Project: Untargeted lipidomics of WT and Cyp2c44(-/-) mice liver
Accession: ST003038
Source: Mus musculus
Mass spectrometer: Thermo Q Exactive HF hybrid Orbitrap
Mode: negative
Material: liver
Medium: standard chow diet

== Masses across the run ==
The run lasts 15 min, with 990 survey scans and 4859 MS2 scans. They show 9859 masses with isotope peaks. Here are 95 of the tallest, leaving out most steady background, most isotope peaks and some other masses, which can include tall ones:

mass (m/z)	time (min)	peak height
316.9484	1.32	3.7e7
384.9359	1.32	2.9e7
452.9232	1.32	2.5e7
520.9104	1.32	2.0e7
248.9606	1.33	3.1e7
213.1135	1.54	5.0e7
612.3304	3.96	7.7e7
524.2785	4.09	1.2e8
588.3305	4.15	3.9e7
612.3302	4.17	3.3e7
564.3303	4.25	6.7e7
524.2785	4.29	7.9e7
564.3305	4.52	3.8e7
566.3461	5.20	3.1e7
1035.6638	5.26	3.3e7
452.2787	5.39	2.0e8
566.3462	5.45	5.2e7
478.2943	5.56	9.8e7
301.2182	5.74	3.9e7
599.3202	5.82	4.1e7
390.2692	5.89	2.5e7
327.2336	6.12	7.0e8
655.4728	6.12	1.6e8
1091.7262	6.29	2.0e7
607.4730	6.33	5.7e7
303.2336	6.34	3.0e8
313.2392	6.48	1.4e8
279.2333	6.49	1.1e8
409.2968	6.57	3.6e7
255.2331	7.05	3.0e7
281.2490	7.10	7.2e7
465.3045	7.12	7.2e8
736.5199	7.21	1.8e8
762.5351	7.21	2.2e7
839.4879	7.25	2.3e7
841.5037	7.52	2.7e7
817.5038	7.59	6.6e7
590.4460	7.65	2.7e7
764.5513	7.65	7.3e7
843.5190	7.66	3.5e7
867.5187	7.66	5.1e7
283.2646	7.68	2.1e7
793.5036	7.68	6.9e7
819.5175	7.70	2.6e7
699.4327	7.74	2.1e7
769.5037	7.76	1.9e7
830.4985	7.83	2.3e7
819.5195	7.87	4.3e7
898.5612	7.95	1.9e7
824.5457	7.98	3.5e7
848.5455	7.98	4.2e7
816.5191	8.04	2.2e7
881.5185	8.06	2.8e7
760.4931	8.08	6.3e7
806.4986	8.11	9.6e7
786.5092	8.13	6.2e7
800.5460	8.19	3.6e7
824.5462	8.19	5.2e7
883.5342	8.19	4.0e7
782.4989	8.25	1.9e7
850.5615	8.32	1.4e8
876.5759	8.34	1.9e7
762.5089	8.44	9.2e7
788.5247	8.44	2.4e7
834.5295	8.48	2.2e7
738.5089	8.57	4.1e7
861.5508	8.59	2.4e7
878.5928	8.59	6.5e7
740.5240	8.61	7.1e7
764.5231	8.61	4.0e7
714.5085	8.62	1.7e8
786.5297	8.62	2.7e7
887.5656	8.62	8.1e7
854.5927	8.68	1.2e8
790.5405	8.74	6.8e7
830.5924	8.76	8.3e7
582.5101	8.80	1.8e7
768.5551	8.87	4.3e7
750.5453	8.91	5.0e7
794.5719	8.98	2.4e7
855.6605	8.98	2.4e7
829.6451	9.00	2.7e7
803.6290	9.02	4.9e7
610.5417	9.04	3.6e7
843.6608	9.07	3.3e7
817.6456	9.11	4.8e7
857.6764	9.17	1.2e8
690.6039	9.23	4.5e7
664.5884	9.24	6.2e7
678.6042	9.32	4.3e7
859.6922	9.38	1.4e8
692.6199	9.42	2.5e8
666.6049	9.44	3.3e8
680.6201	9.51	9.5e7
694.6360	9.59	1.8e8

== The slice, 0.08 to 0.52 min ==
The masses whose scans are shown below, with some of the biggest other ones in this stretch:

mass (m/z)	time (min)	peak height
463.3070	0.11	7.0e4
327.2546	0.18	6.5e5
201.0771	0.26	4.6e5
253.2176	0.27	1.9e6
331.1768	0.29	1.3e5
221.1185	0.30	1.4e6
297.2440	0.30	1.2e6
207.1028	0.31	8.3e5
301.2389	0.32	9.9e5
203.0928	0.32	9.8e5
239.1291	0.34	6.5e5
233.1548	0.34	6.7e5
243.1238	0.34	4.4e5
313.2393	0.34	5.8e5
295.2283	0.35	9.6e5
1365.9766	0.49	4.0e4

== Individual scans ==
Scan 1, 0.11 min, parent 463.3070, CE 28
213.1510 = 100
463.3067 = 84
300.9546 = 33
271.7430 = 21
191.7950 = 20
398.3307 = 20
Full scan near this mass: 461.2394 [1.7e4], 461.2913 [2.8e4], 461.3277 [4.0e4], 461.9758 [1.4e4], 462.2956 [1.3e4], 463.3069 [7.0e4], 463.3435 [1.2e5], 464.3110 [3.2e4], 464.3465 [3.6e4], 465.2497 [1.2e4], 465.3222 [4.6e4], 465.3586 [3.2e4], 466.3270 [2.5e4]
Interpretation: Tentative composition C27H43O6-. This ion alone may not settle the call. The spectrum may be mixed.

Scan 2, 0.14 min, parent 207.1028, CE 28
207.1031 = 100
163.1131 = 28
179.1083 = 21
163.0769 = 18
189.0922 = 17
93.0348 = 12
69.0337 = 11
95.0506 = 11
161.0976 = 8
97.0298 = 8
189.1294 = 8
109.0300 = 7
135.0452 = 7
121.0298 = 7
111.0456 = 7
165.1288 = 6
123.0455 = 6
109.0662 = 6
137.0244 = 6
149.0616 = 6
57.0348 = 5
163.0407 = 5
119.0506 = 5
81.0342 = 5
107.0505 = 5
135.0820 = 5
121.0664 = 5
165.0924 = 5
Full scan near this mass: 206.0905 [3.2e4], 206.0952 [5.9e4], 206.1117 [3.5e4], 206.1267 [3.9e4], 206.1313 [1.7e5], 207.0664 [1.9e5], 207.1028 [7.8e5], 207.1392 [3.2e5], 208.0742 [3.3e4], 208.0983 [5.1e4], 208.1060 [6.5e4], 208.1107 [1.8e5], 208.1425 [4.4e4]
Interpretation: Ion formula C12H15O3-; adduct and structure open. (p = 1.00).
Assigned peaks:
- 57.0348 C3H5O-
- 69.0337 C4H5O-
- 81.0342 C5H5O-
- 93.0348 C6H5O-
- 95.0506 C6H7O-
- 97.0298 C5H5O2-
- 107.0505 C7H7O-
- 109.0300 C6H5O2- (loss of C6H10O)
- 109.0662 C7H9O- (loss of C5H6O2)
- 111.0456 C6H7O2- (loss of C6H8O)
- 119.0506 C8H7O- (loss of C4H8O2)
- 121.0298 C7H5O2- (loss of C5H10O)
- 121.0664 C8H9O- (loss of C4H6O2)
- 123.0455 C7H7O2- (loss of C5H8O)
- 135.0452 C8H7O2- (loss of C4H8O)
- 135.0820 C9H11O- (loss of C3H4O2)
- 137.0244 C7H5O3- (loss of C5H10)
- 149.0616 C9H9O2- (loss of C3H6O)
- 161.0976 C11H13O- (loss of CH2O2)
- 163.0407 C9H7O3- (loss of C3H8)
- 163.0769 C10H11O2- (loss of C2H4O)
- 163.1131 C11H15O- (loss of CO2)
- 165.0924 C10H13O2- (loss of C2H2O)
- 179.1083 C11H15O2- (loss of CO)
- 189.0922 C12H13O2- (loss of H2O)
- 207.1031 precursor

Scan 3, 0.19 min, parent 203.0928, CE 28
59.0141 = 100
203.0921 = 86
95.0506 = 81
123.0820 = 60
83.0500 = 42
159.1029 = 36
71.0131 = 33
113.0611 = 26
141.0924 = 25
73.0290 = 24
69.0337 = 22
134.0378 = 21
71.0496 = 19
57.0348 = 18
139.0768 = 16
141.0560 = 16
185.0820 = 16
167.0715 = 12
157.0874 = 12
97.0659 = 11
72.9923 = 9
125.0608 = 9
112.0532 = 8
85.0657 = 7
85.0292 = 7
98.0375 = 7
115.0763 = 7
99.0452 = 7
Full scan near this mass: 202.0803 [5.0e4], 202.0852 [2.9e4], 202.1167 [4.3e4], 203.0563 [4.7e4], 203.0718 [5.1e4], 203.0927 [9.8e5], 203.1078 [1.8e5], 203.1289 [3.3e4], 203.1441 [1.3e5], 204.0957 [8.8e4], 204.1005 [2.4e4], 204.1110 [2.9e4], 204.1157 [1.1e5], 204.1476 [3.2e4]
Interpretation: Ion formula C9H15O5-; adduct and structure open. (p = 0.99).
Assigned peaks:
- 57.0348 C3H5O-
- 59.0141 C2H3O2-
- 69.0337 C4H5O-
- 71.0131 C3H3O2-
- 71.0496 C4H7O-
- 72.9923 C2HO3-
- 73.0290 C3H5O2-
- 83.0500 C5H7O-
- 85.0292 C4H5O2-
- 85.0657 C5H9O-
- 95.0506 C6H7O-
- 97.0659 C6H9O-
- 99.0452 C5H7O2-
- 113.0611 C6H9O2- (loss of C3H6O3)
- 115.0763 C6H11O2- (loss of C3H4O3)
- 123.0820 C8H11O- (loss of CH4O4)
- 125.0608 C7H9O2- (loss of C2H6O3)
- 134.0378 C8H6O2-•
- 139.0768 C8H11O2- (loss of CH2O2 + H2O)
- 141.0560 C7H9O3- (loss of C2H6O2)
- 141.0924 C8H13O2- (loss of CH2O3)
- 157.0874 C8H13O3- (loss of CH2O2)
- 159.1029 C8H15O3- (loss of CO2)
- 167.0715 C9H11O3- (loss of 2 H2O)
- 185.0820 C9H13O4- (loss of H2O)
- 203.0921 precursor

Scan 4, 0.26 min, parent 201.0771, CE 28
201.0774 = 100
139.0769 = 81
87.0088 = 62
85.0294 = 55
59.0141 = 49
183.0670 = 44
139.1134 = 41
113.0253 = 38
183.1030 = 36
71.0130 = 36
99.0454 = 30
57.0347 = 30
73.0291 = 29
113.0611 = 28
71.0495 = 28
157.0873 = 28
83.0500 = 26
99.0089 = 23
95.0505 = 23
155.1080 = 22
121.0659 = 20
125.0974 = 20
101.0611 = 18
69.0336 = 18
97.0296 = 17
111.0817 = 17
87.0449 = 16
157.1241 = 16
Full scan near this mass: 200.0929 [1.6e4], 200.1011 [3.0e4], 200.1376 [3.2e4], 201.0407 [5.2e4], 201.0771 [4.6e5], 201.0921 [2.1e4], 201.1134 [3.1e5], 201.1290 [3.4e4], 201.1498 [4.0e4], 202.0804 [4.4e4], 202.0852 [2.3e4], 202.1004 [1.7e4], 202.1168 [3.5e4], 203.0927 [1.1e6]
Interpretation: Ion formula C9H13O5-; adduct and structure open. (p = 0.99).
Assigned peaks:
- 57.0347 C3H5O-
- 59.0141 C2H3O2-
- 71.0130 C3H3O2-
- 71.0495 C4H7O-
- 73.0291 C3H5O2-
- 83.0500 C5H7O-
- 85.0294 C4H5O2-
- 87.0088 C3H3O3-
- 87.0449 C4H7O2-
- 95.0505 C6H7O-
- 97.0296 C5H5O2-
- 99.0089 C4H3O3-
- 99.0454 C5H7O2-
- 101.0611 C5H9O2-
- 111.0817 C7H11O- (loss of C2H2O4)
- 113.0253 C5H5O3- (loss of C4H8O2)
- 113.0611 C6H9O2- (loss of C3H4O3)
- 121.0659 C8H9O- (loss of CH4O4)
- 139.0769 C8H11O2- (loss of CH2O3)
- 157.0873 C8H13O3- (loss of CO2)
- 183.0670 C9H11O4- (loss of H2O)
- 201.0774 precursor

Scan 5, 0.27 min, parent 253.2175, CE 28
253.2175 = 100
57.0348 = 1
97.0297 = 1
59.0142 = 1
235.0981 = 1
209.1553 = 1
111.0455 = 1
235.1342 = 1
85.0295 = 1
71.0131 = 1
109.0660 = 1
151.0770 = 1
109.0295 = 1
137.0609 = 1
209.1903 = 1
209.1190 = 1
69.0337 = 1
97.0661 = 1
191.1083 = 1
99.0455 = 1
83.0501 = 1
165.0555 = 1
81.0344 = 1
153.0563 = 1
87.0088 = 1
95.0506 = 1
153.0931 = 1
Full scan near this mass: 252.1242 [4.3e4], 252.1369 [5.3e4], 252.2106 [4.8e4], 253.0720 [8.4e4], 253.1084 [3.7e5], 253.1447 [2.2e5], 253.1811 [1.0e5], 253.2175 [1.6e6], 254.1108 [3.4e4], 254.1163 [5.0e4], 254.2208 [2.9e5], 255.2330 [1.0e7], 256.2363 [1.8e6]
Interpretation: Ion C16H29O2-, likely [M-H]- of C16H30O2; structure open. (p = 0.92).
Assigned peaks:
- 57.0348 C3H5O-
- 59.0142 C2H3O2-
- 71.0131 C3H3O2-
- 81.0344 C5H5O-
- 83.0501 C5H7O-
- 85.0295 C4H5O2-
- 95.0506 C6H7O-
- 97.0297 C5H5O2-
- 97.0661 C6H9O-
- 99.0455 C5H7O2-
- 109.0660 C7H9O-
- 111.0455 C6H7O2-
- 153.0931 C9H13O2-
- 209.1553 C13H21O2- (loss of C3H8)
- 253.2175 precursor

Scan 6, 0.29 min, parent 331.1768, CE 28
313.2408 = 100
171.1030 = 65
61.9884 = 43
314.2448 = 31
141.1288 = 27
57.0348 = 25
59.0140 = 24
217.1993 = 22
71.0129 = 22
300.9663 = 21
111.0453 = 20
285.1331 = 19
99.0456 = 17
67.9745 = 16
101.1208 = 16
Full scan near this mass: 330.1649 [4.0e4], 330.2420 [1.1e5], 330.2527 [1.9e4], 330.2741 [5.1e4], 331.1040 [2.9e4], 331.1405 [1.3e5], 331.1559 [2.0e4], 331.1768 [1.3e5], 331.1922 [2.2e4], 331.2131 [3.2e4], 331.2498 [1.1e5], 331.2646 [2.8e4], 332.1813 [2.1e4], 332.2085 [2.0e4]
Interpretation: By mass alone: 171.1030 C9H15O3-, 141.1288 C9H17O-, 111.0453 C6H7O2-, 99.0456 C5H7O2-, 59.0140 C2H3O2-, 57.0348 C3H5O-. Formula: undetermined. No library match. The spectrum may be mixed.

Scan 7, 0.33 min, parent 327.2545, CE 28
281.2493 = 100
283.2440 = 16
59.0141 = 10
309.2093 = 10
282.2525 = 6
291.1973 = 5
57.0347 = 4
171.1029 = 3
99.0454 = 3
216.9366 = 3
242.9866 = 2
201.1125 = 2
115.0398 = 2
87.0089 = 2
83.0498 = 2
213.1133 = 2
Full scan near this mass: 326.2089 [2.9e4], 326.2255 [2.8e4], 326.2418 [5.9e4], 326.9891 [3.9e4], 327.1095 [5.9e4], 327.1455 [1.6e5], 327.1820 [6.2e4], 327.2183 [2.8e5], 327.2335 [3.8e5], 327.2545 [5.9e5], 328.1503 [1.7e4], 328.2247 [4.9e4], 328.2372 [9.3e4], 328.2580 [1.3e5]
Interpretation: Ion formula C19H35O4-; adduct and structure open. (p = 1.00). Class: Fatty Acyls.
Assigned peaks:
- 59.0141 C2H3O2-
- 281.2493 C18H33O2- (loss of CH2O2)

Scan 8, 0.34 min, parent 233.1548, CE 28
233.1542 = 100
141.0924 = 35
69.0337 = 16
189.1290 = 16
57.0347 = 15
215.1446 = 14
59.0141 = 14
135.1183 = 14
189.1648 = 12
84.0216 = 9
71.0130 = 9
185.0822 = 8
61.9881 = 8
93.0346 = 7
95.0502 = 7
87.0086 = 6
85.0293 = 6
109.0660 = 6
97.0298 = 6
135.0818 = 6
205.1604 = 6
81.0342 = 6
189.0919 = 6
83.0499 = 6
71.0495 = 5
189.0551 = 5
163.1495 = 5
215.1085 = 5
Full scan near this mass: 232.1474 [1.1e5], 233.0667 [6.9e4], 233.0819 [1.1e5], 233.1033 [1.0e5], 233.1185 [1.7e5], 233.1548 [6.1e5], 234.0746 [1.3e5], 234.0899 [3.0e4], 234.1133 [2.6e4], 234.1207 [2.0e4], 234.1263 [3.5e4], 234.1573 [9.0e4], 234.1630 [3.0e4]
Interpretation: Ion formula C15H21O2-; adduct and structure open. (p = 0.99).
Assigned peaks:
- 57.0347 C3H5O-
- 59.0141 C2H3O2-
- 69.0337 C4H5O-
- 71.0495 C4H7O-
- 81.0342 C5H5O-
- 83.0499 C5H7O-
- 85.0293 C4H5O2-
- 93.0346 C6H5O-
- 95.0502 C6H7O-
- 97.0298 C5H5O2-
- 109.0660 C7H9O-
- 135.0818 C9H11O- (loss of C6H10O)
- 135.1183 C10H15- (loss of C5H6O2)
- 141.0924 C8H13O2- (loss of C7H8)
- 163.1495 C12H19- (loss of C3H2O2)
- 189.0919 C12H13O2- (loss of C3H8)
- 189.1290 C13H17O- (loss of C2H4O)
- 189.1648 C14H21- (loss of CO2)
- 205.1604 C14H21O- (loss of CO)
- 215.1446 C15H19O- (loss of H2O)
- 233.1542 precursor

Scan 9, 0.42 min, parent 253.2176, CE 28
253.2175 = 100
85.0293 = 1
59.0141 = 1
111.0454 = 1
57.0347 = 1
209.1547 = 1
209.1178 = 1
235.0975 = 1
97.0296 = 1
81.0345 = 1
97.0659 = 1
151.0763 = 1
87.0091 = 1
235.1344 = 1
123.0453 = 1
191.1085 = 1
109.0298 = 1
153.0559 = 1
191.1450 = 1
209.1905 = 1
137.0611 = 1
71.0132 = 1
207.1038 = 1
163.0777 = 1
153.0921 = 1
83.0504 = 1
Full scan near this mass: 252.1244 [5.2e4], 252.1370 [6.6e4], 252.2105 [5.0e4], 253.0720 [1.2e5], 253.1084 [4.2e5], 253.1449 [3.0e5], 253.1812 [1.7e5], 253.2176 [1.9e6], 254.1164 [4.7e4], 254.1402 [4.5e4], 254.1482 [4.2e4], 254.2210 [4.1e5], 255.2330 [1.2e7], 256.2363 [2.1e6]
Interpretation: Ion C16H29O2-, likely [M-H]- of C16H30O2; structure open. (p = 0.90).
Assigned peaks:
- 57.0347 C3H5O-
- 59.0141 C2H3O2-
- 71.0132 C3H3O2-
- 81.0345 C5H5O-
- 83.0504 C5H7O-
- 85.0293 C4H5O2-
- 97.0296 C5H5O2-
- 97.0659 C6H9O-
- 111.0454 C6H7O2-
- 153.0921 C9H13O2-
- 191.1450 C13H19O-
- 209.1547 C13H21O2- (loss of C3H8)
- 209.1905 C14H25O- (loss of C2H4O)
- 253.2175 precursor

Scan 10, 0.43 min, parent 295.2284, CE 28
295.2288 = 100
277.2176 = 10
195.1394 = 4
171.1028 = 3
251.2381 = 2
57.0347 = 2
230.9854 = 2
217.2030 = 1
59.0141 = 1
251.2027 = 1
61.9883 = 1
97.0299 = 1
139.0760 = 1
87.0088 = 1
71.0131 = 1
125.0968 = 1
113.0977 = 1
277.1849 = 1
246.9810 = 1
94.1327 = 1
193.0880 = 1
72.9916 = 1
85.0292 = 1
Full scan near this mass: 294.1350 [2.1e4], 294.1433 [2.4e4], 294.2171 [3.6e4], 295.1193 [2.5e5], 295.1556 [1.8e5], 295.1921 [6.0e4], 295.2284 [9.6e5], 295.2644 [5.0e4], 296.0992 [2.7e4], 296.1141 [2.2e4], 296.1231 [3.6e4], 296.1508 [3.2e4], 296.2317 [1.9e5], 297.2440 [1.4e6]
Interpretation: Ion formula C18H31O3-; adduct and structure open. (p = 1.00).
Assigned peaks:
- 57.0347 C3H5O-
- 59.0141 C2H3O2-
- 71.0131 C3H3O2-
- 85.0292 C4H5O2-
- 87.0088 C3H3O3-
- 97.0299 C5H5O2-
- 113.0977 C7H13O-
- 125.0968 C8H13O-
- 139.0760 C8H11O2-
- 171.1028 C9H15O3-
- 195.1394 C12H19O2-
- 251.2027 C16H27O2- (loss of C2H4O)
- 251.2381 C17H31O- (loss of CO2)
- 277.2176 C18H29O2- (loss of H2O)
- 295.2288 precursor

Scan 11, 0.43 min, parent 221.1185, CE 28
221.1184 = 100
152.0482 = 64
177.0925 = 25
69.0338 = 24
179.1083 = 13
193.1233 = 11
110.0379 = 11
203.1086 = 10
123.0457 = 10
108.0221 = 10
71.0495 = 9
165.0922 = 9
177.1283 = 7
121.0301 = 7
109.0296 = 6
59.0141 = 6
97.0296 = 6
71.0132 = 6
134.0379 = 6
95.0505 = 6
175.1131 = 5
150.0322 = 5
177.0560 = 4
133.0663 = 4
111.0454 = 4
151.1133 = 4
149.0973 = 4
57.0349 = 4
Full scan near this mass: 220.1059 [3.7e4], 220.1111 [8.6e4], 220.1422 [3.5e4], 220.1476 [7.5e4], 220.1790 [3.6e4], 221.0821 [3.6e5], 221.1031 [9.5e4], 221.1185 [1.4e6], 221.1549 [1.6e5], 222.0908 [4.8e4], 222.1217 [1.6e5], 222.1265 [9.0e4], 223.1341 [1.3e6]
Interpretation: Ion formula C13H17O3-; adduct and structure open. (p = 1.00).
Assigned peaks:
- 57.0349 C3H5O-
- 59.0141 C2H3O2-
- 69.0338 C4H5O-
- 71.0132 C3H3O2-
- 71.0495 C4H7O-
- 95.0505 C6H7O-
- 97.0296 C5H5O2-
- 108.0221 C6H4O2-•
- 109.0296 C6H5O2-
- 110.0379 C6H6O2-•
- 111.0454 C6H7O2-
- 121.0301 C7H5O2-
- 123.0457 C7H7O2- (loss of C6H10O)
- 133.0663 C9H9O- (loss of C4H8O2)
- 149.0973 C10H13O- (loss of C3H4O2)
- 151.1133 C10H15O- (loss of C3H2O2)
- 152.0482 C8H8O3-•
- 165.0922 C10H13O2- (loss of C3H4O)
- 175.1131 C12H15O- (loss of CH2O2)
- 177.0560 C10H9O3- (loss of C3H8)
- 177.0925 C11H13O2- (loss of C2H4O)
- 177.1283 C12H17O- (loss of CO2)
- 179.1083 C11H15O2- (loss of C2H2O)
- 193.1233 C12H17O2- (loss of CO)
- 203.1086 C13H15O2- (loss of H2O)
- 221.1184 precursor

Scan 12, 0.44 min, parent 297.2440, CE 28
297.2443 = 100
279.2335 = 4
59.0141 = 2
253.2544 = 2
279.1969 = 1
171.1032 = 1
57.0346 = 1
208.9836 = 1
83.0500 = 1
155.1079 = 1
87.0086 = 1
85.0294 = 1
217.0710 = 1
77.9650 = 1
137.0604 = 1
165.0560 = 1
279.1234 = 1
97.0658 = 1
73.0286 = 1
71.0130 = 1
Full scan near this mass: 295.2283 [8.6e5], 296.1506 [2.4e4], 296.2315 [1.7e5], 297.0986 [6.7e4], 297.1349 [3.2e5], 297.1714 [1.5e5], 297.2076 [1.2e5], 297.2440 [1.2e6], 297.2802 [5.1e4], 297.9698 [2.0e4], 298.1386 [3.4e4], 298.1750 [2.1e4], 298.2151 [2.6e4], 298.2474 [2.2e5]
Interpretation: Ion formula C18H33O3-; adduct and structure open. (p = 1.00). Class: Fatty Acyls.
Assigned peaks:
- 57.0346 C3H5O-
- 59.0141 C2H3O2-
- 71.0130 C3H3O2-
- 73.0286 C3H5O2-
- 83.0500 C5H7O-
- 85.0294 C4H5O2-
- 87.0086 C3H3O3-
- 97.0658 C6H9O-
- 137.0604 C8H9O2-
- 155.1079 C9H15O2-
- 171.1032 C9H15O3-
- 253.2544 C17H33O- (loss of CO2)
- 279.2335 C18H31O2- (loss of H2O)
- 297.2443 precursor

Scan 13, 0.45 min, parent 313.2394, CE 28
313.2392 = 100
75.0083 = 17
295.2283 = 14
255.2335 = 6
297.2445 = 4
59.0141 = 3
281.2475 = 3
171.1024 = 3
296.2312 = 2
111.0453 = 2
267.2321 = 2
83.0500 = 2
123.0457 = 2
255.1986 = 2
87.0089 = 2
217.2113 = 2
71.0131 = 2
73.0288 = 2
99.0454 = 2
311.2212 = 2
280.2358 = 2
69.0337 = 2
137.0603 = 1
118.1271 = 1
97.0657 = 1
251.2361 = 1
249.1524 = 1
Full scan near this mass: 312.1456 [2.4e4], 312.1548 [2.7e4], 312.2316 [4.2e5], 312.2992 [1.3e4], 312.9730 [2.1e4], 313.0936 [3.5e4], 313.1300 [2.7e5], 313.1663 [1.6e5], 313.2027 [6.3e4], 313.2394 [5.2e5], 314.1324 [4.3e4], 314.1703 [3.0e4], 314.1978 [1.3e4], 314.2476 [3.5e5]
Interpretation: Tentative composition C18H33O4-. (p = 0.57) The spectrum may be mixed.
Assigned peaks:
- 59.0141 C2H3O2-
- 69.0337 C4H5O-
- 71.0131 C3H3O2-
- 73.0288 C3H5O2-
- 75.0083 C2H3O3-
- 83.0500 C5H7O-
- 87.0089 C3H3O3-
- 97.0657 C6H9O-
- 99.0454 C5H7O2-
- 111.0453 C6H7O2-
- 123.0457 C7H7O2-
- 137.0603 C8H9O2-
- 171.1024 C9H15O3-
- 255.2335 C16H31O2- (loss of C2H2O2)
- 295.2283 C18H31O3- (loss of H2O)
- 313.2392 precursor

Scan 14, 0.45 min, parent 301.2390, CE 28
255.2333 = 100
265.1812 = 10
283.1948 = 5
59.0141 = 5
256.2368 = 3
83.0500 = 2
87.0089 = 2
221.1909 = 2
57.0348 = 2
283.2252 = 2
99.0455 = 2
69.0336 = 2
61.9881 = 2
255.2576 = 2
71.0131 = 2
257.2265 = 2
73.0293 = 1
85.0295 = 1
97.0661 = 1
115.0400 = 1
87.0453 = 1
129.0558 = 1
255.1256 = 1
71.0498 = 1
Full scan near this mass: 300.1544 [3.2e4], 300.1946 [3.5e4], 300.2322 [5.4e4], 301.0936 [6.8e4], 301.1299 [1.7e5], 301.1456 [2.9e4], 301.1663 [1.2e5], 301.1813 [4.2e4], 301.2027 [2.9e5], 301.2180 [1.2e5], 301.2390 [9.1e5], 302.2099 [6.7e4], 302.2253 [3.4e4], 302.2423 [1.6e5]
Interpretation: Ion formula C17H33O4-; adduct and structure open. (p = 1.00).
Assigned peaks:
- 59.0141 C2H3O2-
- 255.2333 C16H31O2- (loss of CH2O2)

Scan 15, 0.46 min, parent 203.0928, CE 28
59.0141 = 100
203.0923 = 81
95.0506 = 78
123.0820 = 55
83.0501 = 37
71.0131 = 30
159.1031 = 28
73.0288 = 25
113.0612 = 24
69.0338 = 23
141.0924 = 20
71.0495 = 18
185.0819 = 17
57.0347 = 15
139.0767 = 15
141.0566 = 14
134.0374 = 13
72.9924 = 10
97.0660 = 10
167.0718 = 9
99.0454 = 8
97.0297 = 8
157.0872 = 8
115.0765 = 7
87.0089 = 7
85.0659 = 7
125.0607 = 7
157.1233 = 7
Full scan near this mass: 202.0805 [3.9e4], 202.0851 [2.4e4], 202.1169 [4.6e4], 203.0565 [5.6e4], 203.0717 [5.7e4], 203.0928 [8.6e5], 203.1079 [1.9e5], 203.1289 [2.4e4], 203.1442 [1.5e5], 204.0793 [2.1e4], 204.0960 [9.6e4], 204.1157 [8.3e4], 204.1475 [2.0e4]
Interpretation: Ion formula C9H15O5-; adduct and structure open. (p = 0.99).
Assigned peaks:
- 57.0347 C3H5O-
- 59.0141 C2H3O2-
- 69.0338 C4H5O-
- 71.0131 C3H3O2-
- 71.0495 C4H7O-
- 72.9924 C2HO3-
- 73.0288 C3H5O2-
- 83.0501 C5H7O-
- 85.0659 C5H9O-
- 87.0089 C3H3O3-
- 95.0506 C6H7O-
- 97.0297 C5H5O2-
- 97.0660 C6H9O-
- 99.0454 C5H7O2-
- 113.0612 C6H9O2- (loss of C3H6O3)
- 115.0765 C6H11O2- (loss of C3H4O3)
- 123.0820 C8H11O- (loss of CH4O4)
- 125.0607 C7H9O2- (loss of C2H6O3)
- 134.0374 C8H6O2-•
- 139.0767 C8H11O2- (loss of CH2O2 + H2O)
- 141.0566 C7H9O3- (loss of C2H6O2)
- 141.0924 C8H13O2- (loss of CH2O3)
- 157.0872 C8H13O3- (loss of CH2O2)
- 159.1031 C8H15O3- (loss of CO2)
- 167.0718 C9H11O3- (loss of 2 H2O)
- 185.0819 C9H13O4- (loss of H2O)
- 203.0923 precursor

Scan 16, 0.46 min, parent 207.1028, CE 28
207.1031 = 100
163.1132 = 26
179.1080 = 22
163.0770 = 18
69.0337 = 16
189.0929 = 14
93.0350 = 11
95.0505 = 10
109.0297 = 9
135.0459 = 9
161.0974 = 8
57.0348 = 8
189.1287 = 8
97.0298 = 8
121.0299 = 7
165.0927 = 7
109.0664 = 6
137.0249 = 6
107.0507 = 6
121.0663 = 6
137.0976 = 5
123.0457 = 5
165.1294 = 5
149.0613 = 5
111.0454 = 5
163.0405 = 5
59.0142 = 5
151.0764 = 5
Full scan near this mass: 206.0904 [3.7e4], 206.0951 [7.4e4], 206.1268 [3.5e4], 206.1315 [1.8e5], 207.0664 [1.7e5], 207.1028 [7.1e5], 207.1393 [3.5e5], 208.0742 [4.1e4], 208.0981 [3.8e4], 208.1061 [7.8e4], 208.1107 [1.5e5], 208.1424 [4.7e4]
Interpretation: Ion formula C12H15O3-; adduct and structure open. (p = 1.00).
Assigned peaks:
- 57.0348 C3H5O-
- 59.0142 C2H3O2-
- 69.0337 C4H5O-
- 93.0350 C6H5O-
- 95.0505 C6H7O-
- 97.0298 C5H5O2-
- 107.0507 C7H7O-
- 109.0297 C6H5O2- (loss of C6H10O)
- 109.0664 C7H9O- (loss of C5H6O2)
- 111.0454 C6H7O2- (loss of C6H8O)
- 121.0299 C7H5O2- (loss of C5H10O)
- 121.0663 C8H9O- (loss of C4H6O2)
- 123.0457 C7H7O2- (loss of C5H8O)
- 135.0459 C8H7O2- (loss of C4H8O)
- 137.0249 C7H5O3- (loss of C5H10)
- 137.0976 C9H13O- (loss of C3H2O2)
- 149.0613 C9H9O2- (loss of C3H6O)
- 151.0764 C9H11O2- (loss of C3H4O)
- 161.0974 C11H13O- (loss of CH2O2)
- 163.0405 C9H7O3- (loss of C3H8)
- 163.0770 C10H11O2- (loss of C2H4O)
- 163.1132 C11H15O- (loss of CO2)
- 165.0927 C10H13O2- (loss of C2H2O)
- 179.1080 C11H15O2- (loss of CO)
- 189.0929 C12H13O2- (loss of H2O)
- 207.1031 precursor

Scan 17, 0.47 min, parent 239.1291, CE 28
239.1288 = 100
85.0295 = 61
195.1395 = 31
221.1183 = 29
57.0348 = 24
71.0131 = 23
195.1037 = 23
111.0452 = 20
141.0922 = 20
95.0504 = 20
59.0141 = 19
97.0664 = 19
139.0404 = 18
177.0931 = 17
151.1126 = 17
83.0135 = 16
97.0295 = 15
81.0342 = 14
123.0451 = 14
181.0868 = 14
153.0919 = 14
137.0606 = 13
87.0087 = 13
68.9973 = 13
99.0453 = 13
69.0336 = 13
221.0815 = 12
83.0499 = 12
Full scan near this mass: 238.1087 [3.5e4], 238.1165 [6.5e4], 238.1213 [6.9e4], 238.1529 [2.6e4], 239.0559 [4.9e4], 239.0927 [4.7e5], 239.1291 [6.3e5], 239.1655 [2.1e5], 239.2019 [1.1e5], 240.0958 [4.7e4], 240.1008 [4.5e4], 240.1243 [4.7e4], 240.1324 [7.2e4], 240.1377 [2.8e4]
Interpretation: Ion formula C13H19O4-; adduct and structure open. (p = 1.00).
Assigned peaks:
- 57.0348 C3H5O-
- 59.0141 C2H3O2-
- 71.0131 C3H3O2-
- 81.0342 C5H5O-
- 83.0135 C4H3O2-
- 83.0499 C5H7O-
- 85.0295 C4H5O2-
- 87.0087 C3H3O3-
- 95.0504 C6H7O-
- 97.0295 C5H5O2-
- 97.0664 C6H9O-
- 99.0453 C5H7O2-
- 111.0452 C6H7O2-
- 123.0451 C7H7O2-
- 137.0606 C8H9O2-
- 139.0404 C7H7O3-
- 141.0922 C8H13O2- (loss of C5H6O2)
- 151.1126 C10H15O- (loss of C3H4O3)
- 153.0919 C9H13O2- (loss of C4H6O2)
- 177.0931 C11H13O2- (loss of C2H6O2)
- 181.0868 C10H13O3- (loss of C3H6O)
- 195.1037 C11H15O3- (loss of C2H4O)
- 195.1395 C12H19O2- (loss of CO2)
- 221.1183 C13H17O3- (loss of H2O)
- 239.1288 precursor

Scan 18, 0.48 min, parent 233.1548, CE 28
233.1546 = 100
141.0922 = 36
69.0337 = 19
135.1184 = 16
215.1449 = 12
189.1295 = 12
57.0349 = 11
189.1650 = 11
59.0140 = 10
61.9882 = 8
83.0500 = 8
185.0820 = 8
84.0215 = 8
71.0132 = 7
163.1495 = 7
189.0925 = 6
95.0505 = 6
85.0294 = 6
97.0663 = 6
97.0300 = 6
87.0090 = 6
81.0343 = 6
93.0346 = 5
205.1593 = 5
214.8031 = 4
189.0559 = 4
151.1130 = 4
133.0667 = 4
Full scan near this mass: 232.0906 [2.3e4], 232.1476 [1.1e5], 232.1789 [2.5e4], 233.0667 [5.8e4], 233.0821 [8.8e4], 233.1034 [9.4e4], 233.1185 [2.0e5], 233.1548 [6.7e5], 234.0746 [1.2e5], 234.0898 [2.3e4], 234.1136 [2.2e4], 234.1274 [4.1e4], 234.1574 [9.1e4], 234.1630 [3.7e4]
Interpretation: Ion formula C15H21O2-; adduct and structure open. (p = 0.99).
Assigned peaks:
- 57.0349 C3H5O-
- 59.0140 C2H3O2-
- 69.0337 C4H5O-
- 71.0132 C3H3O2-
- 81.0343 C5H5O-
- 83.0500 C5H7O-
- 85.0294 C4H5O2-
- 93.0346 C6H5O-
- 95.0505 C6H7O-
- 97.0300 C5H5O2-
- 97.0663 C6H9O-
- 133.0667 C9H9O-
- 135.1184 C10H15- (loss of C5H6O2)
- 141.0922 C8H13O2- (loss of C7H8)
- 151.1130 C10H15O- (loss of C5H6O)
- 163.1495 C12H19- (loss of C3H2O2)
- 189.0925 C12H13O2- (loss of C3H8)
- 189.1295 C13H17O- (loss of C2H4O)
- 189.1650 C14H21- (loss of CO2)
- 205.1593 C14H21O- (loss of CO)
- 215.1449 C15H19O- (loss of H2O)
- 233.1546 precursor

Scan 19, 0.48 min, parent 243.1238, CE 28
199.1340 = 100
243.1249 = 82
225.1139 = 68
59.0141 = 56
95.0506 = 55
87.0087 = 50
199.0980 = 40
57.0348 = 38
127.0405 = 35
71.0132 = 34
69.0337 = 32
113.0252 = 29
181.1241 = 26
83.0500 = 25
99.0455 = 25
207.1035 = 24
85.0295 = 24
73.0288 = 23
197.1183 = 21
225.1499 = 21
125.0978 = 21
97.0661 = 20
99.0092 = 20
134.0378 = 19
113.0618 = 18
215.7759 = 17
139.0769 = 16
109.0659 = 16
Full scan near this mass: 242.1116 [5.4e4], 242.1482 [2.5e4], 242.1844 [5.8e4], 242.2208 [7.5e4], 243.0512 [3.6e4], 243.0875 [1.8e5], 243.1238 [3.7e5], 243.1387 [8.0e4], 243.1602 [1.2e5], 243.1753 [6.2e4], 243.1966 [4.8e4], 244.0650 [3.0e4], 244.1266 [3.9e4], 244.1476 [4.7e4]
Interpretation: Ion formula C12H19O5-; adduct and structure open. (p = 0.99).
Assigned peaks:
- 57.0348 C3H5O-
- 59.0141 C2H3O2-
- 69.0337 C4H5O-
- 71.0132 C3H3O2-
- 73.0288 C3H5O2-
- 83.0500 C5H7O-
- 85.0295 C4H5O2-
- 87.0087 C3H3O3-
- 95.0506 C6H7O-
- 97.0661 C6H9O-
- 99.0092 C4H3O3-
- 99.0455 C5H7O2-
- 109.0659 C7H9O-
- 113.0252 C5H5O3-
- 113.0618 C6H9O2-
- 125.0978 C8H13O-
- 127.0405 C6H7O3-
- 139.0769 C8H11O2-
- 181.1241 C11H17O2- (loss of CH2O3)
- 197.1183 C11H17O3- (loss of CH2O2)
- 199.0980 C10H15O4- (loss of C2H4O)
- 199.1340 C11H19O3- (loss of CO2)
- 207.1035 C12H15O3- (loss of 2 H2O)
- 225.1139 C12H17O4- (loss of H2O)
- 243.1249 precursor

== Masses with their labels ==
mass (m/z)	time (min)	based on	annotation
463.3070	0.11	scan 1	tentatively C27H43O6- (the spectrum may be mixed)
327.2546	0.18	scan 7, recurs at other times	C19H35O4- (perhaps background, or a peak's tail)
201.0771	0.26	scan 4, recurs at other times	C9H13O5- (perhaps background, or a peak's tail)
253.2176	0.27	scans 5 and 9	probably C16H30O2 [M-H]-
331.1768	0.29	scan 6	unassigned
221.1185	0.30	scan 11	C13H17O3-
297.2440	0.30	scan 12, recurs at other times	C18H33O3- (perhaps background, or a peak's tail)
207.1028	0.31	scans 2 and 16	C12H15O3-
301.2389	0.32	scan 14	C17H33O4-
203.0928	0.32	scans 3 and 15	C9H15O5-
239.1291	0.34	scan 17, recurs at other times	C13H19O4- (perhaps background, or a peak's tail)
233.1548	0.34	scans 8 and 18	C15H21O2-
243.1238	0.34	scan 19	C12H19O5-
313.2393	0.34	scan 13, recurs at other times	tentatively C18H33O4- (the spectrum may be mixed) (perhaps background, or a peak's tail)
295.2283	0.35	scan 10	C18H31O3-
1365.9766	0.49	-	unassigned